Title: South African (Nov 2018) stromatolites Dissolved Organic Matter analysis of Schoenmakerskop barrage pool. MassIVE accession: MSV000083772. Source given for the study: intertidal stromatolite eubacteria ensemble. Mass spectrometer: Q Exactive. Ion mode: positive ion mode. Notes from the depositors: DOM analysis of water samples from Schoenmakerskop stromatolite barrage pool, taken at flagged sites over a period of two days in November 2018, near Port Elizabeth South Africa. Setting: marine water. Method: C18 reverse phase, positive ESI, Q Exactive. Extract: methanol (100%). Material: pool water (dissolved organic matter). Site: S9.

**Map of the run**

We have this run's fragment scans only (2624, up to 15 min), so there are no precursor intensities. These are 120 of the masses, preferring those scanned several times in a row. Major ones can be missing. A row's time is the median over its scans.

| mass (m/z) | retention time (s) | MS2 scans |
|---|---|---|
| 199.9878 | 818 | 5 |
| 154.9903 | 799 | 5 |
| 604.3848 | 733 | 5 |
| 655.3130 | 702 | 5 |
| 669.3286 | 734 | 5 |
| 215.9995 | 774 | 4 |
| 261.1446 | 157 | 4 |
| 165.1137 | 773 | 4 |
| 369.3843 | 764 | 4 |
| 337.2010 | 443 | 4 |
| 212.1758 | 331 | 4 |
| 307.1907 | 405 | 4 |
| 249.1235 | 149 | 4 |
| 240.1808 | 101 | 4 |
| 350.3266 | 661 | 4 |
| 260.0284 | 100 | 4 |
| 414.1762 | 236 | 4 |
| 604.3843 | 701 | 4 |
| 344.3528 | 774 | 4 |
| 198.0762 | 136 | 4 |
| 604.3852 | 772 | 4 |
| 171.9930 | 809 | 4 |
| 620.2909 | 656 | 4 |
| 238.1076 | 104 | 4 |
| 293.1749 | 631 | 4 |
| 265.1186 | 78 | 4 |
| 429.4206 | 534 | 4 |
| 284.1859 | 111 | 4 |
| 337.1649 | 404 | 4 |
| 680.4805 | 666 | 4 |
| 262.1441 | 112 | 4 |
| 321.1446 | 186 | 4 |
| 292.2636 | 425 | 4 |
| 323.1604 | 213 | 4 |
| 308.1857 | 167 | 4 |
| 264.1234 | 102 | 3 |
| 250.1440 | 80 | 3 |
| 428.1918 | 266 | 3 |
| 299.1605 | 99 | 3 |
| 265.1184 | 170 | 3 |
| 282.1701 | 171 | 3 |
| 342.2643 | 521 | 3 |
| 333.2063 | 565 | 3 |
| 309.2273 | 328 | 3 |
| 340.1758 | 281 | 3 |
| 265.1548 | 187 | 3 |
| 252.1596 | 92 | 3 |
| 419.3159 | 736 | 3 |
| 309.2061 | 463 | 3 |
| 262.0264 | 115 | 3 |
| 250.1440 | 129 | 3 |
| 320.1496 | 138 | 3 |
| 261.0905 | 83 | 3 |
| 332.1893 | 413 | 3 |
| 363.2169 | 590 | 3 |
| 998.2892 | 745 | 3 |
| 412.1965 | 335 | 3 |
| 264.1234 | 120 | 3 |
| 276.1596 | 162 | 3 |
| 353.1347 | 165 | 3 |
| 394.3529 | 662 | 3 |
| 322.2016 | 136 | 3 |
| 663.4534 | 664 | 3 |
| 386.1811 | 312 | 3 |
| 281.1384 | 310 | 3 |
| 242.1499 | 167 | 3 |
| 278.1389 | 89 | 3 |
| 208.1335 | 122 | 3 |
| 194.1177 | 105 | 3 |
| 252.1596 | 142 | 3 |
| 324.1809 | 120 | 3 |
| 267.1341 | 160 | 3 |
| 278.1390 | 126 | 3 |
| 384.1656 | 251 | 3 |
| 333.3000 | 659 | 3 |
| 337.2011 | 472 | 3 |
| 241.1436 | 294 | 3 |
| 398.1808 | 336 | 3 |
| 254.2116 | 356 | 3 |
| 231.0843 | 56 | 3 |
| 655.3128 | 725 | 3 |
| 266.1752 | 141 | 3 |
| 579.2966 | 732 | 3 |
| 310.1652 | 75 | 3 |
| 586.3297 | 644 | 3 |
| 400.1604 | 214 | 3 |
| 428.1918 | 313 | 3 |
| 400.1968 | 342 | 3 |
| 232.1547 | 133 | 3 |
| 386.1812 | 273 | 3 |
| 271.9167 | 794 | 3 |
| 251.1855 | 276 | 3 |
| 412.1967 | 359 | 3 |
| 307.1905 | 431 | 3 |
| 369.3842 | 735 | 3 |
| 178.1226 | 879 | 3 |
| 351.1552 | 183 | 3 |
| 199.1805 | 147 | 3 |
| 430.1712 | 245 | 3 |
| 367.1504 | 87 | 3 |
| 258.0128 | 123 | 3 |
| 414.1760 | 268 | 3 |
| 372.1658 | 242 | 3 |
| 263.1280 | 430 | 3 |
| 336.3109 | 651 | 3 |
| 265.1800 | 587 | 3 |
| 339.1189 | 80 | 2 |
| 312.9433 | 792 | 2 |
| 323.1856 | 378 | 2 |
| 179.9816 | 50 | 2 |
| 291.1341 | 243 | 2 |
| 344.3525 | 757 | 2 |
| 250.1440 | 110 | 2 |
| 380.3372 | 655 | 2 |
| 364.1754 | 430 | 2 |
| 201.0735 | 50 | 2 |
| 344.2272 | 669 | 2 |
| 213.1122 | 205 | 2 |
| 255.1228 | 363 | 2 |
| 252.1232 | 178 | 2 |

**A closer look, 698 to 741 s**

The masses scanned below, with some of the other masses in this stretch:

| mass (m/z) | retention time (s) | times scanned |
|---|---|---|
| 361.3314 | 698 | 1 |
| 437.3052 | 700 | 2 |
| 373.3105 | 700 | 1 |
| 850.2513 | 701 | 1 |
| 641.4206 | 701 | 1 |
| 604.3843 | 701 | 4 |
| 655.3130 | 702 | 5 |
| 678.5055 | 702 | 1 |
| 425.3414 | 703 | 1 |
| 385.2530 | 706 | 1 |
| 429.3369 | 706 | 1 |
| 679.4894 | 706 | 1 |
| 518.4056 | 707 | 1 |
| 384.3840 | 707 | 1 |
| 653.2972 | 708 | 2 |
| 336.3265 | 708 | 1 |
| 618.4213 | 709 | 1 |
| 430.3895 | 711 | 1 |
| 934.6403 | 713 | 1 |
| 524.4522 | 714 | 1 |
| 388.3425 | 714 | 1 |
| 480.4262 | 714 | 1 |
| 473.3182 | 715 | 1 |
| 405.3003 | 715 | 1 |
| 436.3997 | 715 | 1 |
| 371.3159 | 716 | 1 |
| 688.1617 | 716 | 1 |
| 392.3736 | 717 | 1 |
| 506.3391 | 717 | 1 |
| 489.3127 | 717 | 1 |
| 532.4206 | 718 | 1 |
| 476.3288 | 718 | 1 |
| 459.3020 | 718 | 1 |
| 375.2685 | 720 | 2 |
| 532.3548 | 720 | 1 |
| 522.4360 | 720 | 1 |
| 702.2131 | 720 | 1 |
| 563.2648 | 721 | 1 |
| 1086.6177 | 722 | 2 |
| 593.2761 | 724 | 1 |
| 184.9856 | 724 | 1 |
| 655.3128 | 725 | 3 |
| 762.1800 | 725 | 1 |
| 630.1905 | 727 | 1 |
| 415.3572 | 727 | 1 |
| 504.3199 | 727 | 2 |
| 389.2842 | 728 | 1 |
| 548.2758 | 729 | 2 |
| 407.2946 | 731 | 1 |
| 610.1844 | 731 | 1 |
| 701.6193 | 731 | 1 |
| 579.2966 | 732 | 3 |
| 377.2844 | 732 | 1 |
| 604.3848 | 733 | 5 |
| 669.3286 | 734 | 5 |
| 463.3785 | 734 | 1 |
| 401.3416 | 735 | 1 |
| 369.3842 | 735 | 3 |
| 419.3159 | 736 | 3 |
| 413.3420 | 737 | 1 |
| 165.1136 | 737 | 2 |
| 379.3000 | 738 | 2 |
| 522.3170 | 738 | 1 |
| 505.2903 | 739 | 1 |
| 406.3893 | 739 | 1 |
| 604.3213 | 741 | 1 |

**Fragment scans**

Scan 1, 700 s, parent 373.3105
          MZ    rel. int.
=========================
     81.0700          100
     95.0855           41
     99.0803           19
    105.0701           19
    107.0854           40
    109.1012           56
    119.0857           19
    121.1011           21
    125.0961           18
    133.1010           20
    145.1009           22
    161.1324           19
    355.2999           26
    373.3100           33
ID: Composition C25H41O2+; not identified further.
Peaks: 81.0700: C6H9+; 95.0855: C7H11+; 99.0803: C6H11O+; 105.0701: C8H9+; 107.0854: C8H11+; 109.1012: C8H13+; 119.0857: C9H11+; 121.1011: C9H13+; 125.0961: C8H13O+; 133.1010: C10H13+; 145.1009: C11H13+; 161.1324: C12H17+; 355.2999: C25H39O+ loss of H2O; 373.3100: C25H41O2+ (precursor)

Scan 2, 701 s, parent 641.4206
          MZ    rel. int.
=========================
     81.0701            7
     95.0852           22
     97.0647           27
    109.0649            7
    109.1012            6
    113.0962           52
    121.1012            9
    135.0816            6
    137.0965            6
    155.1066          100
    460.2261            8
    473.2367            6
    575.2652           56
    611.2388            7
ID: [M+H]+ of C42H56O5; best candidate, uncertain: Crassostreaxanthin A acetate, CC(=O)CC1CC(C)C(C)(CC(=O)C(C)=CC=CC(C)=CC=CC=C(C)C=CC=C(C)C#CC2=C(C)CC(OC(C)=O)CC2(C)C)O1.
Chance of each structure for C42H56O5 [M+H]+: Crassostreaxanthin A acetate, CC(=O)CC1CC(C)C(C)(CC(=O)C(C)=CC=CC(C)=CC=CC=C(C)C=CC=C(C)C#CC2=C(C)CC(OC(C)=O)CC2(C)C)O1 (0.60); other (0.40)
Peaks: 81.0701: C6H9+; 95.0852: C7H11+; 97.0647: C6H9O+; 109.0649: C7H9O+; 109.1012: C8H13+; 113.0962: C7H13O+; 121.1012: C9H13+; 137.0965: C9H13O+; 155.1066: C9H15O2+

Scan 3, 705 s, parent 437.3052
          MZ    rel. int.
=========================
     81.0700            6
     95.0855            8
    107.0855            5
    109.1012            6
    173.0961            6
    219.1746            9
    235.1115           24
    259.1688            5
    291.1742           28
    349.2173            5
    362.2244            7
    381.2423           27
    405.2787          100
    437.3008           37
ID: Composition C29H41O3+; not identified further.
Peaks: 81.0700: C6H9+; 95.0855: C7H11+; 107.0855: C8H11+; 109.1012: C8H13+; 173.0961: C12H13O+; 219.1746: C15H23O+; 235.1115: C17H15O+; 259.1688: C17H23O2+ loss of C12H18O; 291.1742: C21H23O+ loss of C8H18O2; 349.2173: C24H29O2+ loss of C5H12O; 381.2423: C25H33O3+ loss of C4H8; 405.2787: C28H37O2+ loss of CH4O; 437.3008: C29H41O3+ (precursor)

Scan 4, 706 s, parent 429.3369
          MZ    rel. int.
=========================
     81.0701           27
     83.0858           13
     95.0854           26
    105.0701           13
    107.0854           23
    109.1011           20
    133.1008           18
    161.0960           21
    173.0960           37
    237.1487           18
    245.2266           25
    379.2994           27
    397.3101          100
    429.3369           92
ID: Composition C28H45O3+; not identified further.
Peaks: 81.0701: C6H9+; 83.0858: C6H11+; 95.0854: C7H11+; 105.0701: C8H9+; 107.0854: C8H11+; 109.1011: C8H13+; 133.1008: C10H13+; 161.0960: C11H13O+; 173.0960: C12H13O+; 237.1487: C14H21O3+ loss of C14H24; 245.2266: C18H29+ loss of C10H16O3; 379.2994: C27H39O+; 397.3101: C27H41O2+ loss of CH4O; 429.3369: C28H45O3+ (precursor)

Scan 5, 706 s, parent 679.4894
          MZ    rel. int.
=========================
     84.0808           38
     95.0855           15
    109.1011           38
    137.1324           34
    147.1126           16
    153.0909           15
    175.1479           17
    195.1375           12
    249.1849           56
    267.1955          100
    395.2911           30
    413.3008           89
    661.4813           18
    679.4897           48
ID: Tentative composition C38H67N2O8+.
Peaks: 84.0808: C5H10N+; 95.0855: C7H11+; 109.1011: C8H13+; 137.1324: C10H17+; 147.1126: C6H15N2O2+; 153.0909: C9H13O2+; 175.1479: C13H19+; 195.1375: C12H19O2+; 249.1849: C16H25O2+; 267.1955: C16H27O3+; 395.2911: C22H39N2O4+; 413.3008: C22H41N2O5+; 679.4897: C38H67N2O8+ (precursor)

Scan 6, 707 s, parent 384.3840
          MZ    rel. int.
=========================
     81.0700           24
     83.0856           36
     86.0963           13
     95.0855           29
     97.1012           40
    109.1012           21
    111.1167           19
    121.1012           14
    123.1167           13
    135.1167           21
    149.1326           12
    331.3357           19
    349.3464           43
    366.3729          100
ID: Ion C24H50NO2+, likely [M+H]+ of C24H49NO2; structure open.
Peaks: 81.0700: C6H9+; 83.0856: C6H11+; 86.0963: C5H12N+; 95.0855: C7H11+; 97.1012: C7H13+; 109.1012: C8H13+; 111.1167: C8H15+; 121.1012: C9H13+; 123.1167: C9H15+; 135.1167: C10H15+; 149.1326: C11H17+; 331.3357: C24H43+ loss of 2 H2O + NH3; 349.3464: C24H45O+ loss of H2O + NH3; 366.3729: C24H48NO+ loss of H2O

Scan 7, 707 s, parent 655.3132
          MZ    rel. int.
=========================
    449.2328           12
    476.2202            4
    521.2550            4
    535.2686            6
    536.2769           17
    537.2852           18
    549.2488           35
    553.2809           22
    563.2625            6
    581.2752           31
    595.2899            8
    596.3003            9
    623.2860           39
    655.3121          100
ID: Ion C37H43N4O7+, likely [M+H]+ of C37H42N4O7; structure open.
Chance of each structure for C37H42N4O7 [M+H]+: C=Cc1c2[nH]c(c1C)C=C1NC(=C(C(=O)C(=O)OC)c3[nH]c(c(C)c3C(=O)OC)C=c3[nH]c(c(C)c3CC)=C2)C(CCC(=O)OC)C1C (0.07); C=Cc1c(C)c2cc3[nH]c(cc4nc(c(CC(=O)OC)c5nc(cc1[nH]2)C(C)=C5C(=O)OC)C(CCC(=O)OC)C4C)c(C)c3CCO (0.06); other (0.87)
Peaks: 549.2488: C33H33N4O4+ loss of C4H10O3; 553.2809: C33H37N4O4+ loss of C4H6O3; 563.2625: C31H37N3O7+•; 581.2752: C34H37N4O5+ loss of C3H6O2; 595.2899: C35H39N4O5+ loss of C2H4O2; 623.2860: C36H39N4O6+ loss of CH4O; 655.3121: C37H43N4O7+ (precursor)

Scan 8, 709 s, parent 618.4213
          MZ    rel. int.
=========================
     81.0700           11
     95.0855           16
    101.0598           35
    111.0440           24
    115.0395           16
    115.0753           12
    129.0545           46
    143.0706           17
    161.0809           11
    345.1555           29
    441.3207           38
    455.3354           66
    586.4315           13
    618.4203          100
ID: Tentative composition C32H60NO10+.
Peaks: 81.0700: C6H9+; 95.0855: C7H11+; 101.0598: C5H9O2+; 111.0440: C6H7O2+; 115.0395: C5H7O3+; 115.0753: C6H11O2+; 129.0545: C6H9O3+; 143.0706: C7H11O3+; 161.0809: C7H13O4+; 345.1555: C16H25O8+; 441.3207: C25H45O6+ loss of C7H15NO4; 455.3354: C26H47O6+ loss of C6H13NO4; 618.4203: C32H60NO10+ (precursor)

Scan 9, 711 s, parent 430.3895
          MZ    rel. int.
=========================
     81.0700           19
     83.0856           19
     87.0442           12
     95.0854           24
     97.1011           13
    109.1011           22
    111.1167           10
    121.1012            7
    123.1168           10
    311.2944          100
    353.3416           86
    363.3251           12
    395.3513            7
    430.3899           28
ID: Tentative composition C25H52NO4+.
Peaks: 81.0700: C6H9+; 83.0856: C6H11+; 87.0442: C4H7O2+; 95.0854: C7H11+; 97.1011: C7H13+; 109.1011: C8H13+; 111.1167: C8H15+; 121.1012: C9H13+; 123.1168: C9H15+; 311.2944: C20H39O2+ loss of C5H13NO2; 353.3416: C23H45O2+ loss of C2H7NO2; 363.3251: C24H43O2+; 395.3513: C25H47O3+ loss of H2O + NH3; 430.3899: C25H52NO4+ (precursor)

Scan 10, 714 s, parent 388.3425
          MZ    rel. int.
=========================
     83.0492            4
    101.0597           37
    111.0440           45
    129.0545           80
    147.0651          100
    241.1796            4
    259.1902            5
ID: Composition C22H46NO4+; not identified further. Likely class: Fatty Acyls.
Peaks: 83.0492: C5H7O+; 101.0597: C5H9O2+; 111.0440: C6H7O2+; 129.0545: C6H9O3+; 147.0651: C6H11O4+; 259.1902: C14H27O4+ loss of C8H19N

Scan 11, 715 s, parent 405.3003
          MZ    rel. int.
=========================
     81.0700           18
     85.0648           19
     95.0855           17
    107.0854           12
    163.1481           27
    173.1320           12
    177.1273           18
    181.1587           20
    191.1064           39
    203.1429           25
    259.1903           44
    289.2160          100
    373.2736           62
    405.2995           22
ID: Composition C25H41O4+; not identified further.
Peaks: 81.0700: C6H9+; 85.0648: C5H9O+; 95.0855: C7H11+; 107.0854: C8H11+; 163.1481: C12H19+; 173.1320: C13H17+; 177.1273: C12H17O+; 181.1587: C12H21O+; 191.1064: C12H15O2+; 203.1429: C14H19O+; 259.1903: C14H27O4+ loss of C11H14; 289.2160: C19H29O2+ loss of C6H12O2; 373.2736: C24H37O3+ loss of CH4O; 405.2995: C25H41O4+ (precursor)

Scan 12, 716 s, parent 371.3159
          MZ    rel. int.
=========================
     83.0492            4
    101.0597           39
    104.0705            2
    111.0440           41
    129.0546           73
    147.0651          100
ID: Neutral formula C22H42O4 ([M+H]+); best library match Di(2-ethylhexyl) adipate, SMILES CCCCC(CC)COC(=O)CCCCC(=O)OCC(CC)CCCC. A positional isomer or stereoisomer could give the same spectrum. Class: Lipids and lipid-like molecules / Fatty Acyls.
Peaks: 101.0597: C5H9O2+; 111.0440: C6H7O2+; 129.0546: C6H9O3+; 147.0651: C6H11O4+

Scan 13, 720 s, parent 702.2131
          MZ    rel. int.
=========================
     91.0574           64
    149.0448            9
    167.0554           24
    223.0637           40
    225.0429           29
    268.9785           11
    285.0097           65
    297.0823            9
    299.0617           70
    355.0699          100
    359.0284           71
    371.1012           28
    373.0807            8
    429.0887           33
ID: Reads as siloxane background ion.

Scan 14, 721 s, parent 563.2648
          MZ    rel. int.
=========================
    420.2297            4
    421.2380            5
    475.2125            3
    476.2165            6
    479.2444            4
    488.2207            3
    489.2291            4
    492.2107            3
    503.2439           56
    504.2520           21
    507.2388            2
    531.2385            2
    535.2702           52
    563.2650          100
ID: Tentative composition C34H35N4O4+. Likely class: Tetrapyrroles and derivatives.
Chance of each structure for C34H34N4O4 [M+H]+: C=CC1=C(C)c2cc3[nH]c(cc4nc(cc5[nH]c(cc1n2)c(C)c5CCC(=O)O)C(CCOC=O)=C4C)c(C)c3C=C (0.20); other (0.80)
Peaks: 475.2125: C30H27N4O2+ loss of C4H8O2; 479.2444: C30H31N4O2+ loss of C4H4O2; 489.2291: C31H29N4O2+ loss of C3H6O2; 503.2439: C32H31N4O2+ loss of C2H4O2; 531.2385: C33H31N4O3+ loss of CH4O; 535.2702: C33H35N4O3+ loss of CO; 563.2650: C34H35N4O4+ (precursor)

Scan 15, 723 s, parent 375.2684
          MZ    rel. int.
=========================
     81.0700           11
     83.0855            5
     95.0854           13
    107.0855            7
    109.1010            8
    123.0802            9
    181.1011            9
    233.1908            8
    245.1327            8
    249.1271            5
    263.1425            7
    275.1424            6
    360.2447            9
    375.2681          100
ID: Tentative composition C27H35O+.
Peaks: 81.0700: C6H9+; 83.0855: C6H11+; 95.0854: C7H11+; 107.0855: C8H11+; 109.1010: C8H13+; 123.0802: C8H11O+; 181.1011: C14H13+ loss of C13H22O; 233.1908: C16H25O+ loss of C11H10; 245.1327: C19H17+ loss of C8H18O; 249.1271: C18H17O+ loss of C9H18; 263.1425: C19H19O+ loss of C8H16; 275.1424: C20H19O+ loss of C7H16; 360.2447: C26H32O+•; 375.2681: C27H35O+ (precursor)

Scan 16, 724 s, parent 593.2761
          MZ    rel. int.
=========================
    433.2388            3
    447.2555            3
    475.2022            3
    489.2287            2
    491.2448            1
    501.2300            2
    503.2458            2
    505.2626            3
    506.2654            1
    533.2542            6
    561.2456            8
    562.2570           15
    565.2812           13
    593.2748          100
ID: Ion C35H37N4O5+, likely [M+H]+ of C35H36N4O5; structure open. Likely class: Tetrapyrroles and derivatives.
Peaks: 475.2022: C31H27N2O3+ loss of C4H10N2O2; 489.2287: C31H29N4O2+ loss of C4H8O3; 491.2448: C31H31N4O2+ loss of C4H6O3; 505.2626: C34H35NO3+•; 533.2542: C33H33N4O3+ loss of C2H4O2; 562.2570: C34H34N4O4+•; 565.2812: C34H37N4O4+ loss of CO; 593.2748: C35H37N4O5+ (precursor)

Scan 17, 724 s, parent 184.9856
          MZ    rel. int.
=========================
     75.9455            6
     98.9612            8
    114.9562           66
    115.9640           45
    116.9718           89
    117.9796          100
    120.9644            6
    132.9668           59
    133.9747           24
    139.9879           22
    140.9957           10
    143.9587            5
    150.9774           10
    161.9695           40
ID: Reads as inorganic or metal-containing ion.

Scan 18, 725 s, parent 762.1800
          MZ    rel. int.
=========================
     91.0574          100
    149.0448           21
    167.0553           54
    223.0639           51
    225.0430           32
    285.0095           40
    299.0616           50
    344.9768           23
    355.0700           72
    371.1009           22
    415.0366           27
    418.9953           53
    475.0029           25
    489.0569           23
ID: Reads as siloxane background ion.

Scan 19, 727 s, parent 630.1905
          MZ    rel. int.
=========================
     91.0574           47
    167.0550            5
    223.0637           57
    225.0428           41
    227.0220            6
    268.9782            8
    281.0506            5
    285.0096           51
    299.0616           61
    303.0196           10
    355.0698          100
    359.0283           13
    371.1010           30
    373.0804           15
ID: Reads as siloxane background ion.

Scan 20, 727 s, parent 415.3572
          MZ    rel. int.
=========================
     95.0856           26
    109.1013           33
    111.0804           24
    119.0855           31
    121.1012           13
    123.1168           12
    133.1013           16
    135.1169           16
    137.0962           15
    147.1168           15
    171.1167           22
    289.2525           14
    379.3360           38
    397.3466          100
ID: Ion C28H47O2+, likely [M+H]+ of C28H46O2; structure open. Likely class: Steroids and steroid derivatives.
Peaks: 95.0856: C7H11+; 109.1013: C8H13+; 111.0804: C7H11O+; 119.0855: C9H11+; 121.1012: C9H13+; 123.1168: C9H15+; 133.1013: C10H13+; 135.1169: C10H15+; 137.0962: C9H13O+; 147.1168: C11H15+; 171.1167: C13H15+; 289.2525: C20H33O+ loss of C8H14O; 379.3360: C28H43+ loss of 2 H2O; 397.3466: C28H45O+ loss of H2O

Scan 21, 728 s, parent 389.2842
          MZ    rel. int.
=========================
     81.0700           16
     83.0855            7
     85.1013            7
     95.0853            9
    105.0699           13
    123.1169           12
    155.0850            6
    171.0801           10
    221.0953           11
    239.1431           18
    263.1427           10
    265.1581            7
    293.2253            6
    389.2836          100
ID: Tentative composition C28H37O+. A better scan would help confirm this.
Peaks: 81.0700: C6H9+; 83.0855: C6H11+; 85.1013: C6H13+; 95.0853: C7H11+; 105.0699: C8H9+; 123.1169: C9H15+; 155.0850: C12H11+; 171.0801: C12H11O+; 221.0953: C16H13O+ loss of C12H24; 239.1431: C17H19O+ loss of C11H18; 263.1427: C19H19O+ loss of C9H18; 265.1581: C19H21O+ loss of C9H16; 293.2253: C22H29+ loss of C6H8O; 389.2836: C28H37O+ (precursor)

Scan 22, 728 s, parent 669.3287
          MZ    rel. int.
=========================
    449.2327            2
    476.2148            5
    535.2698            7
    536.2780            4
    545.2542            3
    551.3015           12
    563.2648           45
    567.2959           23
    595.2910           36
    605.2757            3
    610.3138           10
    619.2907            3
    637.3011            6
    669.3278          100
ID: Ion C38H45N4O7+, likely [M+H]+ of C38H44N4O7; structure open. Likely class: Tetrapyrroles and derivatives.
Chance of each structure for C38H44N4O7 [M+H]+: CCc1c(C)c2[nH]c1=Cc1[nH]c3c(c1C)C(=O)C(C)(C(=O)OC)C3=C1NC(=Cc3[nH]c(c(CC(=O)OC)c3C)C=2)C(C)C1CCC(=O)OC (0.23); other (0.77)
Peaks: 476.2148: C36H28O+•; 545.2542: C33H37O7+ loss of C5H8N4; 563.2648: C34H35N4O4+ loss of C4H10O3; 567.2959: C34H39N4O4+ loss of C4H6O3; 595.2910: C35H39N4O5+ loss of C3H6O2; 605.2757: C36H37N4O5+; 610.3138: C36H42N4O5+•; 619.2907: C37H39N4O5+; 637.3011: C37H41N4O6+ loss of CH4O; 669.3278: C38H45N4O7+ (precursor)

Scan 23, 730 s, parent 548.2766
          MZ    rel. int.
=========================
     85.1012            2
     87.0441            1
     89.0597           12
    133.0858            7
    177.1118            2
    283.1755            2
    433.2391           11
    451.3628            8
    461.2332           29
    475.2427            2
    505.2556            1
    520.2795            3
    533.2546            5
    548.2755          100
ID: Low-mass fragments fit 133.0858 C6H13O3+, 89.0597 C4H9O2+, 87.0441 C4H7O2+, 85.1012 C6H13+. Often a marker: 133.0858 (polyethylene glycol unit), 89.0597 (polyethylene glycol unit); isomers are possible.

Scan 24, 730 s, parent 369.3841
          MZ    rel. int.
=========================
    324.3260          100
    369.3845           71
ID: Likely Stearamidopropyl dimethylamine, CCCCCCCCCCCCCCCCCC(=O)NCCCN(C)C or a close isomer (C23H48N2O, [M+H]+). Likely class: Fatty Acyls.
Peaks: 324.3260: C21H42NO+ loss of C2H7N; 369.3845: C23H49N2O+ (precursor)

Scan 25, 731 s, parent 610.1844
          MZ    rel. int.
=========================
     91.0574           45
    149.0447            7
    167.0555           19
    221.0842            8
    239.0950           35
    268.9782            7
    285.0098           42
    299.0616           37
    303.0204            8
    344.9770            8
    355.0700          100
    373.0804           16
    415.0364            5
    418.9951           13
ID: Reads as siloxane background ion.

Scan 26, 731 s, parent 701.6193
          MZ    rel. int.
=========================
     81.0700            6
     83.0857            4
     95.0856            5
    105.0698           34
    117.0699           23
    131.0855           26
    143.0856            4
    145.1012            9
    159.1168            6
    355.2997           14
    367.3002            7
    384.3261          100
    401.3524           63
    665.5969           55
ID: Tentatively CCCCCCC(O)CCCCCCCCCCC(=O)NCc1cccc(CNC(=O)CCCCCCCCCCC(O)CCCCCC)c1 or a related isomer (C44H80N2O4, [M+H]+). Likely class: Fatty Acyls.
Peaks: 81.0700: C6H9+; 83.0857: C6H11+; 95.0856: C7H11+; 105.0698: C8H9+; 117.0699: C9H9+; 131.0855: C10H11+; 143.0856: C11H11+; 145.1012: C11H13+; 159.1168: C12H15+; 355.2997: C25H39O+; 367.3002: C26H39O+; 384.3261: C26H42NO+; 401.3524: C26H45N2O+; 665.5969: C44H77N2O2+ loss of 2 H2O

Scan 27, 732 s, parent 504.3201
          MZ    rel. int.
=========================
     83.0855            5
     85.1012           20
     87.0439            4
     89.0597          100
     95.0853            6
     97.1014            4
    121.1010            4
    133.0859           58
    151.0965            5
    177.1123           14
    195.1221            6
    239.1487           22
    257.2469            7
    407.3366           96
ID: Likely C12-alkyl-5-ethoxy-sulfate, CCCCCCCCCCCCOCCOCCOCCOCCOCCOS(=O)(=O)O or a close isomer (C22H46O9S, [M+NH4]+). Likely class: Organic sulfuric acids and derivatives.
Peaks: 83.0855: C6H11+; 85.1012: C6H13+; 87.0439: C4H7O2+; 89.0597: C4H9O2+; 95.0853: C7H11+; 97.1014: C7H13+; 133.0859: C6H13O3+; 151.0965: C6H15O4+; 177.1123: C8H17O4+; 195.1221: C8H19O5+; 239.1487: C10H23O6+; 257.2469: C16H33O2+; 407.3366: C22H47O6+ loss of H3NO3S

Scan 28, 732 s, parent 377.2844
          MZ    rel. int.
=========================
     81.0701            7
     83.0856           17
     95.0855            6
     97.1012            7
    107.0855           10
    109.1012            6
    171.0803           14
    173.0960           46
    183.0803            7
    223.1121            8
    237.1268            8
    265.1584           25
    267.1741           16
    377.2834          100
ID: Composition C27H37O+; not identified further.
Peaks: 81.0701: C6H9+; 83.0856: C6H11+; 95.0855: C7H11+; 97.1012: C7H13+; 107.0855: C8H11+; 109.1012: C8H13+; 171.0803: C12H11O+; 173.0960: C12H13O+; 183.0803: C13H11O+ loss of C14H26; 223.1121: C16H15O+ loss of C11H22; 237.1268: C17H17O+ loss of C10H20; 265.1584: C19H21O+ loss of C8H16; 267.1741: C19H23O+ loss of C8H14; 377.2834: C27H37O+ (precursor)

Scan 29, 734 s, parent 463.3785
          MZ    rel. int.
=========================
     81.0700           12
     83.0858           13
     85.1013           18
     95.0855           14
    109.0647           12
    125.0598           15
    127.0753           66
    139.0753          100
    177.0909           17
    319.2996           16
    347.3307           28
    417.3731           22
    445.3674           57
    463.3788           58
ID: Composition C29H51O4+; not identified further.
Peaks: 81.0700: C6H9+; 83.0858: C6H11+; 85.1013: C6H13+; 95.0855: C7H11+; 109.0647: C7H9O+; 125.0598: C7H9O2+; 127.0753: C7H11O2+; 139.0753: C8H11O2+; 177.0909: C11H13O2+; 319.2996: C22H39O+ loss of C7H12O3; 347.3307: C24H43O+ loss of C5H8O3; 417.3731: C28H49O2+ loss of CH2O2; 445.3674: C29H49O3+ loss of H2O; 463.3788: C29H51O4+ (precursor)

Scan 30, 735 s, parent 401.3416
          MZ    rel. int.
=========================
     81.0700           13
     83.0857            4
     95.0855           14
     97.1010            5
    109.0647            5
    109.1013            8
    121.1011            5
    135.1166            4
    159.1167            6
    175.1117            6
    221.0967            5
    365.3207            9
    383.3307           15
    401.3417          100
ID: Composition C27H45O2+; not identified further. Likely class: Steroids and steroid derivatives.
Peaks: 81.0700: C6H9+; 83.0857: C6H11+; 95.0855: C7H11+; 97.1010: C7H13+; 109.0647: C7H9O+; 109.1013: C8H13+; 121.1011: C9H13+; 135.1166: C10H15+; 159.1167: C12H15+; 175.1117: C12H15O+; 365.3207: C27H41+ loss of 2 H2O; 383.3307: C27H43O+ loss of H2O; 401.3417: C27H45O2+ (precursor)

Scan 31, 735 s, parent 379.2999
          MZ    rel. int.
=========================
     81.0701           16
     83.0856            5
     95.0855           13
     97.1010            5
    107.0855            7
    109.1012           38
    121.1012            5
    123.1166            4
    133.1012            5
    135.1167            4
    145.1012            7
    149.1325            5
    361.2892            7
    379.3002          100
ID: Composition C27H39O+; not identified further. Likely class: Steroids and steroid derivatives.
Peaks: 81.0701: C6H9+; 83.0856: C6H11+; 95.0855: C7H11+; 97.1010: C7H13+; 107.0855: C8H11+; 109.1012: C8H13+; 121.1012: C9H13+; 123.1166: C9H15+; 133.1012: C10H13+; 135.1167: C10H15+; 145.1012: C11H13+; 149.1325: C11H17+; 361.2892: C27H37+ loss of H2O; 379.3002: C27H39O+ (precursor)

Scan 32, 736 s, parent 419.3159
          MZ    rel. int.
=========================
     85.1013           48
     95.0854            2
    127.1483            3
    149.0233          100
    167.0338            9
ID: Composition C26H43O4+; not identified further. Likely class: Benzene and substituted derivatives.
Peaks: 85.1013: C6H13+; 149.0233: C8H5O3+; 167.0338: C8H7O4+

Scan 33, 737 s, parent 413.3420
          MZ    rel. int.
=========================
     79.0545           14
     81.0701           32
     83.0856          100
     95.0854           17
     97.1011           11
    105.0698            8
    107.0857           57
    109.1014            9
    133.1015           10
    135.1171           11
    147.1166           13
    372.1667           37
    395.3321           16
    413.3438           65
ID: Composition C28H45O2+; not identified further.
Peaks: 79.0545: C6H7+; 81.0701: C6H9+; 83.0856: C6H11+; 95.0854: C7H11+; 97.1011: C7H13+; 105.0698: C8H9+; 107.0857: C8H11+; 109.1014: C8H13+; 133.1015: C10H13+; 135.1171: C10H15+; 147.1166: C11H15+; 395.3321: C28H43O+ loss of H2O; 413.3438: C28H45O2+ (precursor)

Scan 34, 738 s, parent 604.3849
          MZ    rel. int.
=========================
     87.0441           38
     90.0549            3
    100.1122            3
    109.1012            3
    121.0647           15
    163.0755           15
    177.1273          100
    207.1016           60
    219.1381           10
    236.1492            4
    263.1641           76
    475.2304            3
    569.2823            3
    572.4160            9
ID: Likely Cc1cc(CCC(=O)OCCOCCOCCOC(=O)CCc2cc(C)c(O)c(C(C)(C)C)c2)cc(C(C)(C)C)c1O or a close isomer (C34H50O8, [M+NH4]+). Likely class: Benzene and substituted derivatives.
Chance of each structure for C34H50O8 [M+NH4]+: Cc1cc(CCC(=O)OCCOCCOCCOC(=O)CCc2cc(C)c(O)c(C(C)(C)C)c2)cc(C(C)(C)C)c1O (0.47); CCCCc1cc(CCC(=O)OCCOCCOCCOC(=O)CCc2cc(C)c(O)c(CCCC)c2)cc(C)c1O (0.05); other (0.48)
Peaks: 87.0441: C4H7O2+; 121.0647: C8H9O+; 163.0755: C10H11O2+; 177.1273: C12H17O+; 207.1016: C12H15O3+; 219.1381: C14H19O2+; 263.1641: C16H23O3+

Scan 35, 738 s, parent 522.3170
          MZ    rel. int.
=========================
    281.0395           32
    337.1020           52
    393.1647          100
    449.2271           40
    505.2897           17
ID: Tentative composition C29H49NO3PS+. This ion alone may not settle the call.
Peaks: 337.1020: C17H22O3PS+ loss of C12H27N; 393.1647: C21H30O3PS+ loss of C8H19N; 449.2271: C25H38O3PS+ loss of C4H11N; 505.2897: C29H46O3PS+ loss of NH3

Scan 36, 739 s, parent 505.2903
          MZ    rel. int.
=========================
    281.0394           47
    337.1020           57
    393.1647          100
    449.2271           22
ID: Tentative composition C29H46O3PS+.
Chance of each structure for C29H45O3PS [M+H]+: CSP(=O)(Oc1ccc(C(C)(C)C)cc1C(C)(C)C)Oc1ccc(C(C)(C)C)cc1C(C)(C)C (in silico) (0.16); other (0.84)
Peaks: 281.0394: C13H14O3PS+; 337.1020: C17H22O3PS+ loss of C12H24; 393.1647: C21H30O3PS+ loss of C8H16; 449.2271: C25H38O3PS+ loss of C4H8

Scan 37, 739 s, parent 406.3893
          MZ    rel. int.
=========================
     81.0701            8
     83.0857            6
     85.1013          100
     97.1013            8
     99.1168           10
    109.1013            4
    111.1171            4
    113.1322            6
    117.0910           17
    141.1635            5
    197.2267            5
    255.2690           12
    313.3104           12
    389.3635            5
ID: Ion C23H52NO4+, likely [M+NH4]+ of C23H48O4; structure open.
Chance of each structure for C23H48O4 [M+NH4]+: CCCCCCCCCCCCCCOCC(C)OCC(C)OCC(C)O (0.23); 2-[2-(2-tetradecoxypropoxy)propoxy]propan-1-ol, CCCCCCCCCCCCCCOC(C)COC(C)COC(C)CO (0.03); other (0.74)
Peaks: 81.0701: C6H9+; 83.0857: C6H11+; 85.1013: C6H13+; 97.1013: C7H13+; 99.1168: C7H15+; 111.1171: C8H15+; 113.1322: C8H17+; 117.0910: C6H13O2+; 141.1635: C10H21+; 197.2267: C14H29+; 313.3104: C20H41O2+; 389.3635: C23H49O4+ loss of NH3

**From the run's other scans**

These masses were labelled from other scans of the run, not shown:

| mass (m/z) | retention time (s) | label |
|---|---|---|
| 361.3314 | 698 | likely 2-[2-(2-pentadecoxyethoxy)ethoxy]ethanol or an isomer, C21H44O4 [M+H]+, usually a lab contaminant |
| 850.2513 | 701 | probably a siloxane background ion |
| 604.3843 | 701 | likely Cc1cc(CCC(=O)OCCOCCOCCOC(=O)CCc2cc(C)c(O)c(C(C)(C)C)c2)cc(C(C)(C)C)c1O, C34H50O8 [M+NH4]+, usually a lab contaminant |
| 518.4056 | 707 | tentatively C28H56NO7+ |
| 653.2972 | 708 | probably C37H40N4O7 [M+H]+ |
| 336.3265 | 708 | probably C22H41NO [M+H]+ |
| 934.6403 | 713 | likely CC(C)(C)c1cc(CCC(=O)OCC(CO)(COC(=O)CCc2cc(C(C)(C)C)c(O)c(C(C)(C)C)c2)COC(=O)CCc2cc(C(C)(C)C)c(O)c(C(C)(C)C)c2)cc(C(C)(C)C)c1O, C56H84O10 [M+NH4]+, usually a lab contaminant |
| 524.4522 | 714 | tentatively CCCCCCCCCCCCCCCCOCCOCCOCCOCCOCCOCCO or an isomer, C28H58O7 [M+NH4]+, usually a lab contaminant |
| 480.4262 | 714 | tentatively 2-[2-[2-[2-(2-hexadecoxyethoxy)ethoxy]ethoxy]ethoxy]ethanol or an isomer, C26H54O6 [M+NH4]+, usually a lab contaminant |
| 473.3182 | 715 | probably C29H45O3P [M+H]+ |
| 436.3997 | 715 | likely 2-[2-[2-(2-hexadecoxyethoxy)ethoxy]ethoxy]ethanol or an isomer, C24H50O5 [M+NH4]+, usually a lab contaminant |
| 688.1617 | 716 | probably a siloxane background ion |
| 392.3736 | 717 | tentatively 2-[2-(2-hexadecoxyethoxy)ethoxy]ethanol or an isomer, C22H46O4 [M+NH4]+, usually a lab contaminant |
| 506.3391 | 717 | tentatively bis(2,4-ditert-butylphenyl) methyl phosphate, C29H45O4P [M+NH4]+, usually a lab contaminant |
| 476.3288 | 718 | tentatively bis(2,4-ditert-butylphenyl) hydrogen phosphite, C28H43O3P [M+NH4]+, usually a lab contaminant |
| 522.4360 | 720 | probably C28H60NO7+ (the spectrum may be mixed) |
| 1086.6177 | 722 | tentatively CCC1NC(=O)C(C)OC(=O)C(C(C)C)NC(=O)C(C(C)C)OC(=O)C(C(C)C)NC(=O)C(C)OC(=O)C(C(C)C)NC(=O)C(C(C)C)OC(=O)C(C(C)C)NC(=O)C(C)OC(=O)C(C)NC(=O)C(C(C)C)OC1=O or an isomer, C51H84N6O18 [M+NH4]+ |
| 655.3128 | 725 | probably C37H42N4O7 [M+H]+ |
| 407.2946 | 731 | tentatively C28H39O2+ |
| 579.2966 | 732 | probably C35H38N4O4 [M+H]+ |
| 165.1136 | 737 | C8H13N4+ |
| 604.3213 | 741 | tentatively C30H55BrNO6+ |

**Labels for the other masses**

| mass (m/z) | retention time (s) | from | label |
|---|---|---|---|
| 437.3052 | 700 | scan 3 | C29H41O3+ |
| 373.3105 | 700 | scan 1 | C25H41O2+ |
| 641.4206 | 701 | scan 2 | tentatively Crassostreaxanthin A acetate, C42H56O5 [M+H]+ |
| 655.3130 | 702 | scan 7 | probably C37H42N4O7 [M+H]+ |
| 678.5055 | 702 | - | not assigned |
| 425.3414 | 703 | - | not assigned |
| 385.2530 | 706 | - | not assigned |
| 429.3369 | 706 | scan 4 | C28H45O3+ |
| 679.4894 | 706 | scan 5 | tentatively C38H67N2O8+ |
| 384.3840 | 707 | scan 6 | probably C24H49NO2 [M+H]+ |
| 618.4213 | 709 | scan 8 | tentatively C32H60NO10+ |
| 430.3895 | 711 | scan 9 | tentatively C25H52NO4+ |
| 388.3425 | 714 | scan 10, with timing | probably [M+NH4]+ of the molecule that gives 371.3159 (putatively Di(2-ethylhexyl) adipate), usually a lab contaminant |
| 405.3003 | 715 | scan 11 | C25H41O4+ |
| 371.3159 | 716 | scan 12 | putatively Di(2-ethylhexyl) adipate, C22H42O4 [M+H]+, usually a lab contaminant |
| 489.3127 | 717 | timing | probably [M+H]+ of the molecule that gives 506.3391 (tentatively bis(2,4-ditert-butylphenyl) methyl phosphate), usually a lab contaminant |
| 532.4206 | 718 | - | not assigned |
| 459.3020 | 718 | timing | probably [M+H]+ of the molecule that gives 476.3288 (C28H43O3P), usually a lab contaminant |
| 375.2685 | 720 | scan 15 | tentatively C27H35O+ |
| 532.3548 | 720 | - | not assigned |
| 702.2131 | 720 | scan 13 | probably a siloxane background ion |
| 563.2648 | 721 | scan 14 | tentatively C34H35N4O4+ |
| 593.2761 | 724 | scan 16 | probably C35H36N4O5 [M+H]+ |
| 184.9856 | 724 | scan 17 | probably an inorganic or metal-containing ion |
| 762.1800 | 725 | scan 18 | probably a siloxane background ion |
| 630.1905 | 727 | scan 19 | probably a siloxane background ion |
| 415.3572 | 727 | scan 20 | probably C28H46O2 [M+H]+ |
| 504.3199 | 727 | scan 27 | likely C12-alkyl-5-ethoxy-sulfate or an isomer, C22H46O9S [M+NH4]+, usually a lab contaminant |
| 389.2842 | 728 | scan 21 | tentatively C28H37O+ |
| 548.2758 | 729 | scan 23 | not assigned |
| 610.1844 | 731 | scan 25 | probably a siloxane background ion |
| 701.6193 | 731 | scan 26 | tentatively CCCCCCC(O)CCCCCCCCCCC(=O)NCc1cccc(CNC(=O)CCCCCCCCCCC(O)CCCCCC)c1 or an isomer, C44H80N2O4 [M+H]+, usually a lab contaminant |
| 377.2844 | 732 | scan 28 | C27H37O+ |
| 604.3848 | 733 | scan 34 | likely Cc1cc(CCC(=O)OCCOCCOCCOC(=O)CCc2cc(C)c(O)c(C(C)(C)C)c2)cc(C(C)(C)C)c1O or an isomer, C34H50O8 [M+NH4]+, usually a lab contaminant |
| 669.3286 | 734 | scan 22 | probably C38H44N4O7 [M+H]+ |
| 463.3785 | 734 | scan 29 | C29H51O4+ |
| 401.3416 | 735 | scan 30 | C27H45O2+ |
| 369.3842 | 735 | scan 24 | likely Stearamidopropyl dimethylamine or an isomer, C23H48N2O [M+H]+, usually a lab contaminant |
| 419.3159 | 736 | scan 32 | C26H43O4+ |
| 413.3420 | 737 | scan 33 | C28H45O2+ |
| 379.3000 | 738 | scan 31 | C27H39O+ |
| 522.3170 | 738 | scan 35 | tentatively C29H49NO3PS+ |
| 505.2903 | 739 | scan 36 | tentatively C29H46O3PS+ |
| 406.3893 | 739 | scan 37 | probably C23H48O4 [M+NH4]+ |

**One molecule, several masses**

- At 716 s, 2 masses probably come from one molecule, putatively Di(2-ethylhexyl) adipate (C22H42O4), usually a lab contaminant: 371.3159 [M+H]+ and 388.3425 [M+NH4]+.
- At 717 s, 2 masses probably come from one molecule, tentatively bis(2,4-ditert-butylphenyl) methyl phosphate (C29H45O4P), usually a lab contaminant: 506.3391 [M+NH4]+ and 489.3127 [M+H]+.
- At 718 s, 2 masses probably come from one molecule, tentatively bis(2,4-ditert-butylphenyl) hydrogen phosphite (C28H43O3P), usually a lab contaminant: 476.3288 [M+NH4]+ and 459.3020 [M+H]+.